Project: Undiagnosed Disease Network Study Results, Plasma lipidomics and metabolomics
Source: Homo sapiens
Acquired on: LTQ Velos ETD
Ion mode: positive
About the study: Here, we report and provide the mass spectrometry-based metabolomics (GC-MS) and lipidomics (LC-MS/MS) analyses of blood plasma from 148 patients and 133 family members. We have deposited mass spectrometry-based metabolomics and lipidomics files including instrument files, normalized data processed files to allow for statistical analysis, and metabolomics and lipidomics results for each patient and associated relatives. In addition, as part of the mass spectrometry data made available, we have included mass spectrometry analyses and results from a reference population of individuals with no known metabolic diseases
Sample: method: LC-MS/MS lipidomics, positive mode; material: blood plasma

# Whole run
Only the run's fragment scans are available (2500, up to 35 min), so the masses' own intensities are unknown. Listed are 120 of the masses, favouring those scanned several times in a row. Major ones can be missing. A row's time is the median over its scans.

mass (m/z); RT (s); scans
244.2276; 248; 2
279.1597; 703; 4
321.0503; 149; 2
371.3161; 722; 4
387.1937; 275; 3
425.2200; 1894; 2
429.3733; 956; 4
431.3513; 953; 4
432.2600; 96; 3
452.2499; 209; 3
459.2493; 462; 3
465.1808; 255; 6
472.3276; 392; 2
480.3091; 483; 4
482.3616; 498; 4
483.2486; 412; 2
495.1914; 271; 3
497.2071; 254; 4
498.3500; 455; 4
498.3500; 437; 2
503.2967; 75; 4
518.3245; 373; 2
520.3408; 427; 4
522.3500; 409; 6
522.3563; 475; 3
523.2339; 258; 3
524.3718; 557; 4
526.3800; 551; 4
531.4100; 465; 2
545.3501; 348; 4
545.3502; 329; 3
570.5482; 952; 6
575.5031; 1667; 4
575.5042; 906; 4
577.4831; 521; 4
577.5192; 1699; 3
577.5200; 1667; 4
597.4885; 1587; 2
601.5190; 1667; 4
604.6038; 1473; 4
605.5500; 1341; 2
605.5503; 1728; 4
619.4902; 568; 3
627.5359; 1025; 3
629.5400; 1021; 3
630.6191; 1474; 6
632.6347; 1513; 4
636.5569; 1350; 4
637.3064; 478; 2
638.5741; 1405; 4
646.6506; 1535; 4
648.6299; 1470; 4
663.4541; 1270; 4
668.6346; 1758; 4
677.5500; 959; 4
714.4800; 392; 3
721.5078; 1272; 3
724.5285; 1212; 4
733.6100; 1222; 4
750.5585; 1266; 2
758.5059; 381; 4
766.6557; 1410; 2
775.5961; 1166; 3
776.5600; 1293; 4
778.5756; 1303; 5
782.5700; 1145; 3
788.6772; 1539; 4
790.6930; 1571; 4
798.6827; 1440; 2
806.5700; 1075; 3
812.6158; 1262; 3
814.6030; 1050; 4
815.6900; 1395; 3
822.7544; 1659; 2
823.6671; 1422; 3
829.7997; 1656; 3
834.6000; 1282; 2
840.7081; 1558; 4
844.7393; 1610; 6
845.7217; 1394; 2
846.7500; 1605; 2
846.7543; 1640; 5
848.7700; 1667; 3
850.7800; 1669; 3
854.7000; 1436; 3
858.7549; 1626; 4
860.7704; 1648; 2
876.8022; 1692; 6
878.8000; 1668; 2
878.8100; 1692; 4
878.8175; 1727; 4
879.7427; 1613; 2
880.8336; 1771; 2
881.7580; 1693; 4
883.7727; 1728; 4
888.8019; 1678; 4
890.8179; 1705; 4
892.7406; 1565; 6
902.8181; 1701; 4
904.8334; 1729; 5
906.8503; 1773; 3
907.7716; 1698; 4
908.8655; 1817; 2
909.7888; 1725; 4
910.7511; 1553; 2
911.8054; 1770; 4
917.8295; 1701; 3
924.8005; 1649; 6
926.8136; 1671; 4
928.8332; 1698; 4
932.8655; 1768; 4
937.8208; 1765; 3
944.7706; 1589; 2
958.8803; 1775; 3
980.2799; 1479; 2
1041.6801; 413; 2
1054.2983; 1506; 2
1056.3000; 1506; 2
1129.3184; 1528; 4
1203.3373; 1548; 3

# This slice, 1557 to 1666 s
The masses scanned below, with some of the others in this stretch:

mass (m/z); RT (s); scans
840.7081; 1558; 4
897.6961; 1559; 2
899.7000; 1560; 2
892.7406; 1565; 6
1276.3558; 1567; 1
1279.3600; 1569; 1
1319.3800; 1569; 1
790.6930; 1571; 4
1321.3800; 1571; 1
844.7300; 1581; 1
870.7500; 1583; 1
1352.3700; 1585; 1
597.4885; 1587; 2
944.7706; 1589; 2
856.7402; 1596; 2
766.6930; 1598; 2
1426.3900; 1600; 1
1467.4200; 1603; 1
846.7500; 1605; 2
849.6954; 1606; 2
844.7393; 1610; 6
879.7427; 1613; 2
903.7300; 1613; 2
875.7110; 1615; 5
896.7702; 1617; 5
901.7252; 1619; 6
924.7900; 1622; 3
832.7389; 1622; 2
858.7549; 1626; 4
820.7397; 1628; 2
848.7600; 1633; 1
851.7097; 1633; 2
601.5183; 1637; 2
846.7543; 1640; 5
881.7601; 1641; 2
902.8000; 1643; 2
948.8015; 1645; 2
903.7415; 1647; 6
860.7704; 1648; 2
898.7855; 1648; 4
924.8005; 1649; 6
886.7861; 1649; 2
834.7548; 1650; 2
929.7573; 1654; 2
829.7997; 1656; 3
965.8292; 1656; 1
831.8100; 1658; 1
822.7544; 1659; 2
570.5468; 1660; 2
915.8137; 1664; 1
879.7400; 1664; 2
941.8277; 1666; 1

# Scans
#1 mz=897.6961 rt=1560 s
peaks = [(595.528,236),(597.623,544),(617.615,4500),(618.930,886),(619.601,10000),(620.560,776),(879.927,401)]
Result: Ion C57H94NaO6+, likely [M+Na]+ of C57H94O6; structure open. Estimated probability 0.89. Likely class: Glycerolipids. A better scan would help confirm this.

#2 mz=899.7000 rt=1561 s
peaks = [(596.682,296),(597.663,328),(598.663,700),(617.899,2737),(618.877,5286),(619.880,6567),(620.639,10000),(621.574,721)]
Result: Tentative composition C57H94NaO6+. The selected precursor is its M+2 isotope peak.

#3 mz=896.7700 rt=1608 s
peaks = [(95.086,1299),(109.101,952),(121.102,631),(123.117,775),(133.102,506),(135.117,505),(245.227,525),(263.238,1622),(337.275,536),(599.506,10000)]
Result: Level 3: TG 54:6 | C57H98O6 | [M+NH4]+. Sum composition; the individual chains are not resolved.
Assigned peaks:
  m/z 599.506 C39H67O4+
  m/z 337.275 C21H37O3+
  m/z 263.238 C18H31O+
  m/z 245.227 C18H29+
  m/z 135.117 C10H15+
  m/z 133.102 C10H13+
  m/z 123.117 C9H15+
  m/z 121.102 C9H13+
  m/z 109.101 C8H13+
  m/z 95.086 C7H11+

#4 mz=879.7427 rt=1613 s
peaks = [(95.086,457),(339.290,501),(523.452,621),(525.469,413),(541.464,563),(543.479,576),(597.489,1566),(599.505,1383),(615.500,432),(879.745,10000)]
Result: Ion C57H99O6+, likely [M+H]+ of C57H98O6; structure open. Estimated probability 0.97.
Assigned peaks:
  m/z 879.745 C57H99O6+ (precursor)
  m/z 615.500 C39H67O5+
  m/z 599.505 C39H67O4+
  m/z 597.489 C39H65O4+
  m/z 543.479 C36H63O3+
  m/z 541.464 C36H61O3+
  m/z 525.469 C36H61O2+
  m/z 523.452 C36H59O2+
  m/z 339.290 C21H39O3+
  m/z 95.086 C7H11+

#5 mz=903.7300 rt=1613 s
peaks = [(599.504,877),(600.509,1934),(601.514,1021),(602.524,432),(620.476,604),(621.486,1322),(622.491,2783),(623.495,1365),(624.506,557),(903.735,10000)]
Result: Formula: undetermined. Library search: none.

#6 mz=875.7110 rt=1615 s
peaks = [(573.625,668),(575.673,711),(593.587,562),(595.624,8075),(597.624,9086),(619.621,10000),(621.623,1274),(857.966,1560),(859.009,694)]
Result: The ion is C55H96NaO6+. A better scan would help confirm this.

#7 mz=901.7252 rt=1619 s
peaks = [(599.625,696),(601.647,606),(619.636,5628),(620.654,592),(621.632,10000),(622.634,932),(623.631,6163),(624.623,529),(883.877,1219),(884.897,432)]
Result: Comes out with scan 3, and together they fit one molecule, C57H98O6, as [M+NH4]+ there and [M+Na]+ here. So this ion is probably C57H98NaO6+.

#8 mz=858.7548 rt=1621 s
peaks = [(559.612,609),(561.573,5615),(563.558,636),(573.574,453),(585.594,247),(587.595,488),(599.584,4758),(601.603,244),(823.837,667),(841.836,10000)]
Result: The ion is C54H100NO6+. A better scan would help confirm this.

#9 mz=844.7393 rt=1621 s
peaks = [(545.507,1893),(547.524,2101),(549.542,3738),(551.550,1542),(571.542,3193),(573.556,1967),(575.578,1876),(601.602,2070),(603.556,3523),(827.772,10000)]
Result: Tentative composition C53H98NO6+.

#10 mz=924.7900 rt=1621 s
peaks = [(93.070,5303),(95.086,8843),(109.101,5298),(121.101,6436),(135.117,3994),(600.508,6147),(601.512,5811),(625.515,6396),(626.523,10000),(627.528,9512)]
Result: The ion is C59H104NO6+. The selected precursor is its M+2 isotope peak. Estimated probability 0.94.

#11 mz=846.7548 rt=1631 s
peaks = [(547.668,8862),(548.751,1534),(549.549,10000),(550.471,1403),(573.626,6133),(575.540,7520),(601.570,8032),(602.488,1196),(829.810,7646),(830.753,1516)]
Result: Tentative composition C53H100NO6+.

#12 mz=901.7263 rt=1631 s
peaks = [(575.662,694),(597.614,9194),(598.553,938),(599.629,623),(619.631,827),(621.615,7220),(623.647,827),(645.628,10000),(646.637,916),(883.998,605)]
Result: This mass peaks at the same time as that of scan 3, and together they fit one molecule, C57H98O6, as [M+NH4]+ there and [M+Na]+ here. The ion is then C57H98NaO6+.

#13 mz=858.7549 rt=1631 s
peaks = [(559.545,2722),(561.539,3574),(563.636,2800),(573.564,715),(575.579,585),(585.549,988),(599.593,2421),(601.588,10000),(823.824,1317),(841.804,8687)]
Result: Tentative composition C54H100NO6+.

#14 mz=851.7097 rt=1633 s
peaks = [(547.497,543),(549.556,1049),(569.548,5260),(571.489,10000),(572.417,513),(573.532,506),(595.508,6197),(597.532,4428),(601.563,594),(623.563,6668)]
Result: The ion is C53H96NaO6+. A better scan would help confirm this.

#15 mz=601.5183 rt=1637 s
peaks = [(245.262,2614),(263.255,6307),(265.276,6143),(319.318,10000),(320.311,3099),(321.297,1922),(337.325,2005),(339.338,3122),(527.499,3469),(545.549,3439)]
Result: Tentative composition C39H69O4+. A better scan would help confirm this.

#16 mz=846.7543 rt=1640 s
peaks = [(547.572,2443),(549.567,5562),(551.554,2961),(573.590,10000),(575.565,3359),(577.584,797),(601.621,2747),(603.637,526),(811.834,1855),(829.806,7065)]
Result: Tentative composition C53H100NO6+.

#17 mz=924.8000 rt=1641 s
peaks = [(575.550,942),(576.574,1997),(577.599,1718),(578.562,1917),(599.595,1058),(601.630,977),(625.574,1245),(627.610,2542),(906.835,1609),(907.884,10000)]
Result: Tentative composition C59H106NO6+. Much of the strong signal is not assigned to this ion.

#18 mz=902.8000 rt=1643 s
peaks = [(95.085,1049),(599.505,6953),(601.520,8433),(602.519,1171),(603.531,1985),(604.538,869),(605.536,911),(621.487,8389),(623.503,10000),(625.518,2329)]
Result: By mass alone: 95.085 C7H11+. Formula: undetermined. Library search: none.

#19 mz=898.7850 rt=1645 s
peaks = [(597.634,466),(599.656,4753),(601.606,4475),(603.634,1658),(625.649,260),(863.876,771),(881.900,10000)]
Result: The ion is C57H104NO6+. A better scan would help confirm this.

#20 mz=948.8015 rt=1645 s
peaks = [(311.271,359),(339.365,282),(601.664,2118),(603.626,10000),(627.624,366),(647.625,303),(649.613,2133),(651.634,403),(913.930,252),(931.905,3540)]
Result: Tentative composition C61H106NO6+. A better scan would help confirm this.

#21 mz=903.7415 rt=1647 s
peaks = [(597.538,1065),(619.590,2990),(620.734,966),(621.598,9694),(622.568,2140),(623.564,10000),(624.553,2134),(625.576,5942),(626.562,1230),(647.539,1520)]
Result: Ion C57H100NaO6+, likely [M+Na]+ of C57H100O6; structure open. A better scan would help confirm this. Estimated probability 0.92.
Assigned peaks:
  m/z 625.576 C39H77O5+
  m/z 623.564 C39H75O5+

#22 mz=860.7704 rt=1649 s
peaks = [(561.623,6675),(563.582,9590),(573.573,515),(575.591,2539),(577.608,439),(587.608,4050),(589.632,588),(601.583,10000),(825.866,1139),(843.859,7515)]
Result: Tentative composition C54H102NO6+.

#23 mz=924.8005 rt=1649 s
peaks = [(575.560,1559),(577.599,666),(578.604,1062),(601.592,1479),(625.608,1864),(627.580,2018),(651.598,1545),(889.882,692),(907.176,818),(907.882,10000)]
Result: Tentative composition C59H106NO6+. Much of the strong signal is not assigned to this ion.

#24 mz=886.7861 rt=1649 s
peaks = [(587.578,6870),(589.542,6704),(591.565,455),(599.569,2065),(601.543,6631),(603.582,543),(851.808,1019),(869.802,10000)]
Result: Tentative composition C56H104NO6+. Estimated probability 0.79.
Assigned peaks:
  m/z 601.543 C36H73O6+
  m/z 589.542 C35H73O6+
  m/z 587.578 C40H75O2+

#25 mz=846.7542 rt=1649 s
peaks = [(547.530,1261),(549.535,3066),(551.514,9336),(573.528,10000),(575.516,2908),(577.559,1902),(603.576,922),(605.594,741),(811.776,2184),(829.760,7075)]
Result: Tentative composition C53H100NO6+.

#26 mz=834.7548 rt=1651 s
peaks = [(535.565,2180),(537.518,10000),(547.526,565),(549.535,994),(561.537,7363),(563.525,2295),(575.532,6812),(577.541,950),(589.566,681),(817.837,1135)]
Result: The ion is C52H100NO6+. A better scan would help confirm this.

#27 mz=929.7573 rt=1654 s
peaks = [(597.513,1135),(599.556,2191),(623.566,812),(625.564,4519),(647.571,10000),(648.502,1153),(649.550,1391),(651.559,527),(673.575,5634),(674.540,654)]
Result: The ion is C59H102NaO6+. A better scan would help confirm this.

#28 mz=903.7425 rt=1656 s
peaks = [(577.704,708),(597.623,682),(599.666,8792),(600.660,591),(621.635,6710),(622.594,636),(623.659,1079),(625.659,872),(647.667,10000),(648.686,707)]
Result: The ion is C57H100NaO6+. A better scan would help confirm this.

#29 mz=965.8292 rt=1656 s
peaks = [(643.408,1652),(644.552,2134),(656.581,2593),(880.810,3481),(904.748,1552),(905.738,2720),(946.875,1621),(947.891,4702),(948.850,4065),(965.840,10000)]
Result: Tentative composition C61H109N2O6+. This ion alone may not settle the call.

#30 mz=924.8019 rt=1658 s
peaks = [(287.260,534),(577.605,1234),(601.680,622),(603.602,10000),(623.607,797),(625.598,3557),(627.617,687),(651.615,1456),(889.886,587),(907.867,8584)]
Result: The ion is C59H106NO6+. A better scan would help confirm this.

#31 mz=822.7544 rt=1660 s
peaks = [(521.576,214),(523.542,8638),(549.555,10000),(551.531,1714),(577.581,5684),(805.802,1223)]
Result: Tentative composition C51H100NO6+. A better scan would help confirm this.

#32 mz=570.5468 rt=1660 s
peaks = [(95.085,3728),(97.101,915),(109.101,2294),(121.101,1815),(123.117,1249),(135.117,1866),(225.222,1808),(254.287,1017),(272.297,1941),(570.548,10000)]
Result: Tentative composition C35H72NO4+. A better scan would help confirm this. Estimated probability 0.64.
Assigned peaks:
  m/z 570.548 C35H72NO4+ (precursor)
  m/z 225.222 C15H29O+
  m/z 135.117 C10H15+
  m/z 123.117 C9H15+
  m/z 121.101 C9H13+
  m/z 109.101 C8H13+
  m/z 97.101 C7H13+
  m/z 95.085 C7H11+

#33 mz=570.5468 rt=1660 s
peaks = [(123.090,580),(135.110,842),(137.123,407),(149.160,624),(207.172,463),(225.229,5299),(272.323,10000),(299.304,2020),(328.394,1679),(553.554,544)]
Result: Tentative composition C35H72NO4+. A better scan would help confirm this.

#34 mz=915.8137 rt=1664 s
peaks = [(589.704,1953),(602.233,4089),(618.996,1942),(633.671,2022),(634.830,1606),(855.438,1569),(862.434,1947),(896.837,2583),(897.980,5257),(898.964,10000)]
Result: Tentative composition C57H107N2O6+. This ion alone may not settle the call.

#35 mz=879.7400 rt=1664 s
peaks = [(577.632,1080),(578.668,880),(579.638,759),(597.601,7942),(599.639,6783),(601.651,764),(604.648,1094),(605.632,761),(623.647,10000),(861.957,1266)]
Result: The ion is C55H100NaO6+. A better scan would help confirm this.

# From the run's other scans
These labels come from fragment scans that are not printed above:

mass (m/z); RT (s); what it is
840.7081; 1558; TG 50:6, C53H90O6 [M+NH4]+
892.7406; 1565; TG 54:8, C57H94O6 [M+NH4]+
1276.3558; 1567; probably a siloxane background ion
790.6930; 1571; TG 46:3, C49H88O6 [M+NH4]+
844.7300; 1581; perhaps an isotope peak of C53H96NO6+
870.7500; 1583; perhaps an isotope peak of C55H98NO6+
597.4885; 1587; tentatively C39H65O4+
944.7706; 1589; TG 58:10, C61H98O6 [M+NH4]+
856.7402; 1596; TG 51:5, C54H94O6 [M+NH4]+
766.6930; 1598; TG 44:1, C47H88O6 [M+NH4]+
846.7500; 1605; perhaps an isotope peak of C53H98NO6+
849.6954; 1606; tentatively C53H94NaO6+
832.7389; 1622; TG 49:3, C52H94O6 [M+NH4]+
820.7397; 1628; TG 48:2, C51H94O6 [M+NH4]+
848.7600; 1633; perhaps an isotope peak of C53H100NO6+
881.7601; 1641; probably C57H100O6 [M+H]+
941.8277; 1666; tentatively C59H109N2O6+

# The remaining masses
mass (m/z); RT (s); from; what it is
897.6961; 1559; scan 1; probably C57H94O6 [M+Na]+
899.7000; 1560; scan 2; perhaps an isotope peak of C57H94NaO6+
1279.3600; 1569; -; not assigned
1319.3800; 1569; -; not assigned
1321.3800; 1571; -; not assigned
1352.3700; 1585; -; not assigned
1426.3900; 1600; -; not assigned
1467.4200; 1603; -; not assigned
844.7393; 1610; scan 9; tentatively C53H98NO6+
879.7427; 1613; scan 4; probably C57H98O6 [M+H]+
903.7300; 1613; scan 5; not assigned
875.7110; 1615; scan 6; probably C55H96NaO6+
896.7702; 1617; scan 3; TG 54:6, C57H98O6 [M+NH4]+
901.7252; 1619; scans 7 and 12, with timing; probably [M+Na]+ of the molecule that gives 896.7702 (TG 54:6)
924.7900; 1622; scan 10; perhaps an isotope peak of C59H104NO6+
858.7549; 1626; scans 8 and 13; probably C54H100NO6+
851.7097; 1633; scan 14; probably C53H96NaO6+
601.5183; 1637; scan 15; tentatively C39H69O4+
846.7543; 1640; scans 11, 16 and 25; tentatively C53H100NO6+
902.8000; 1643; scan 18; not assigned
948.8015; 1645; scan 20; tentatively C61H106NO6+
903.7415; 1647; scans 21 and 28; probably C57H100O6 [M+Na]+
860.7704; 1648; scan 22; tentatively C54H102NO6+
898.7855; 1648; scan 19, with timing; probably [M+NH4]+ of the molecule that gives 903.7415 (C57H100O6)
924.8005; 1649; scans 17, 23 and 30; tentatively C59H106NO6+ (the spectrum may be mixed)
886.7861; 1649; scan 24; tentatively C56H104NO6+
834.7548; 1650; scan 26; probably C52H100NO6+
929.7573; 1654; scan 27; probably C59H102NaO6+
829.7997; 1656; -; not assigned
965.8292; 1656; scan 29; tentatively C61H109N2O6+
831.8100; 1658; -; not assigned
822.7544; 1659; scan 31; tentatively C51H100NO6+
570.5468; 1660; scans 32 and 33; tentatively C35H72NO4+
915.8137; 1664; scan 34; tentatively C57H107N2O6+
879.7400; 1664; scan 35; probably C55H100NaO6+

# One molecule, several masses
- At 1617 s, 2 masses probably come from one molecule, TG 54:6 (C57H98O6): 896.7702 [M+NH4]+ and 901.7252 [M+Na]+.
- At 1647 s, 2 masses probably come from one molecule, C57H100O6: 903.7415 [M+Na]+ and 898.7855 [M+NH4]+.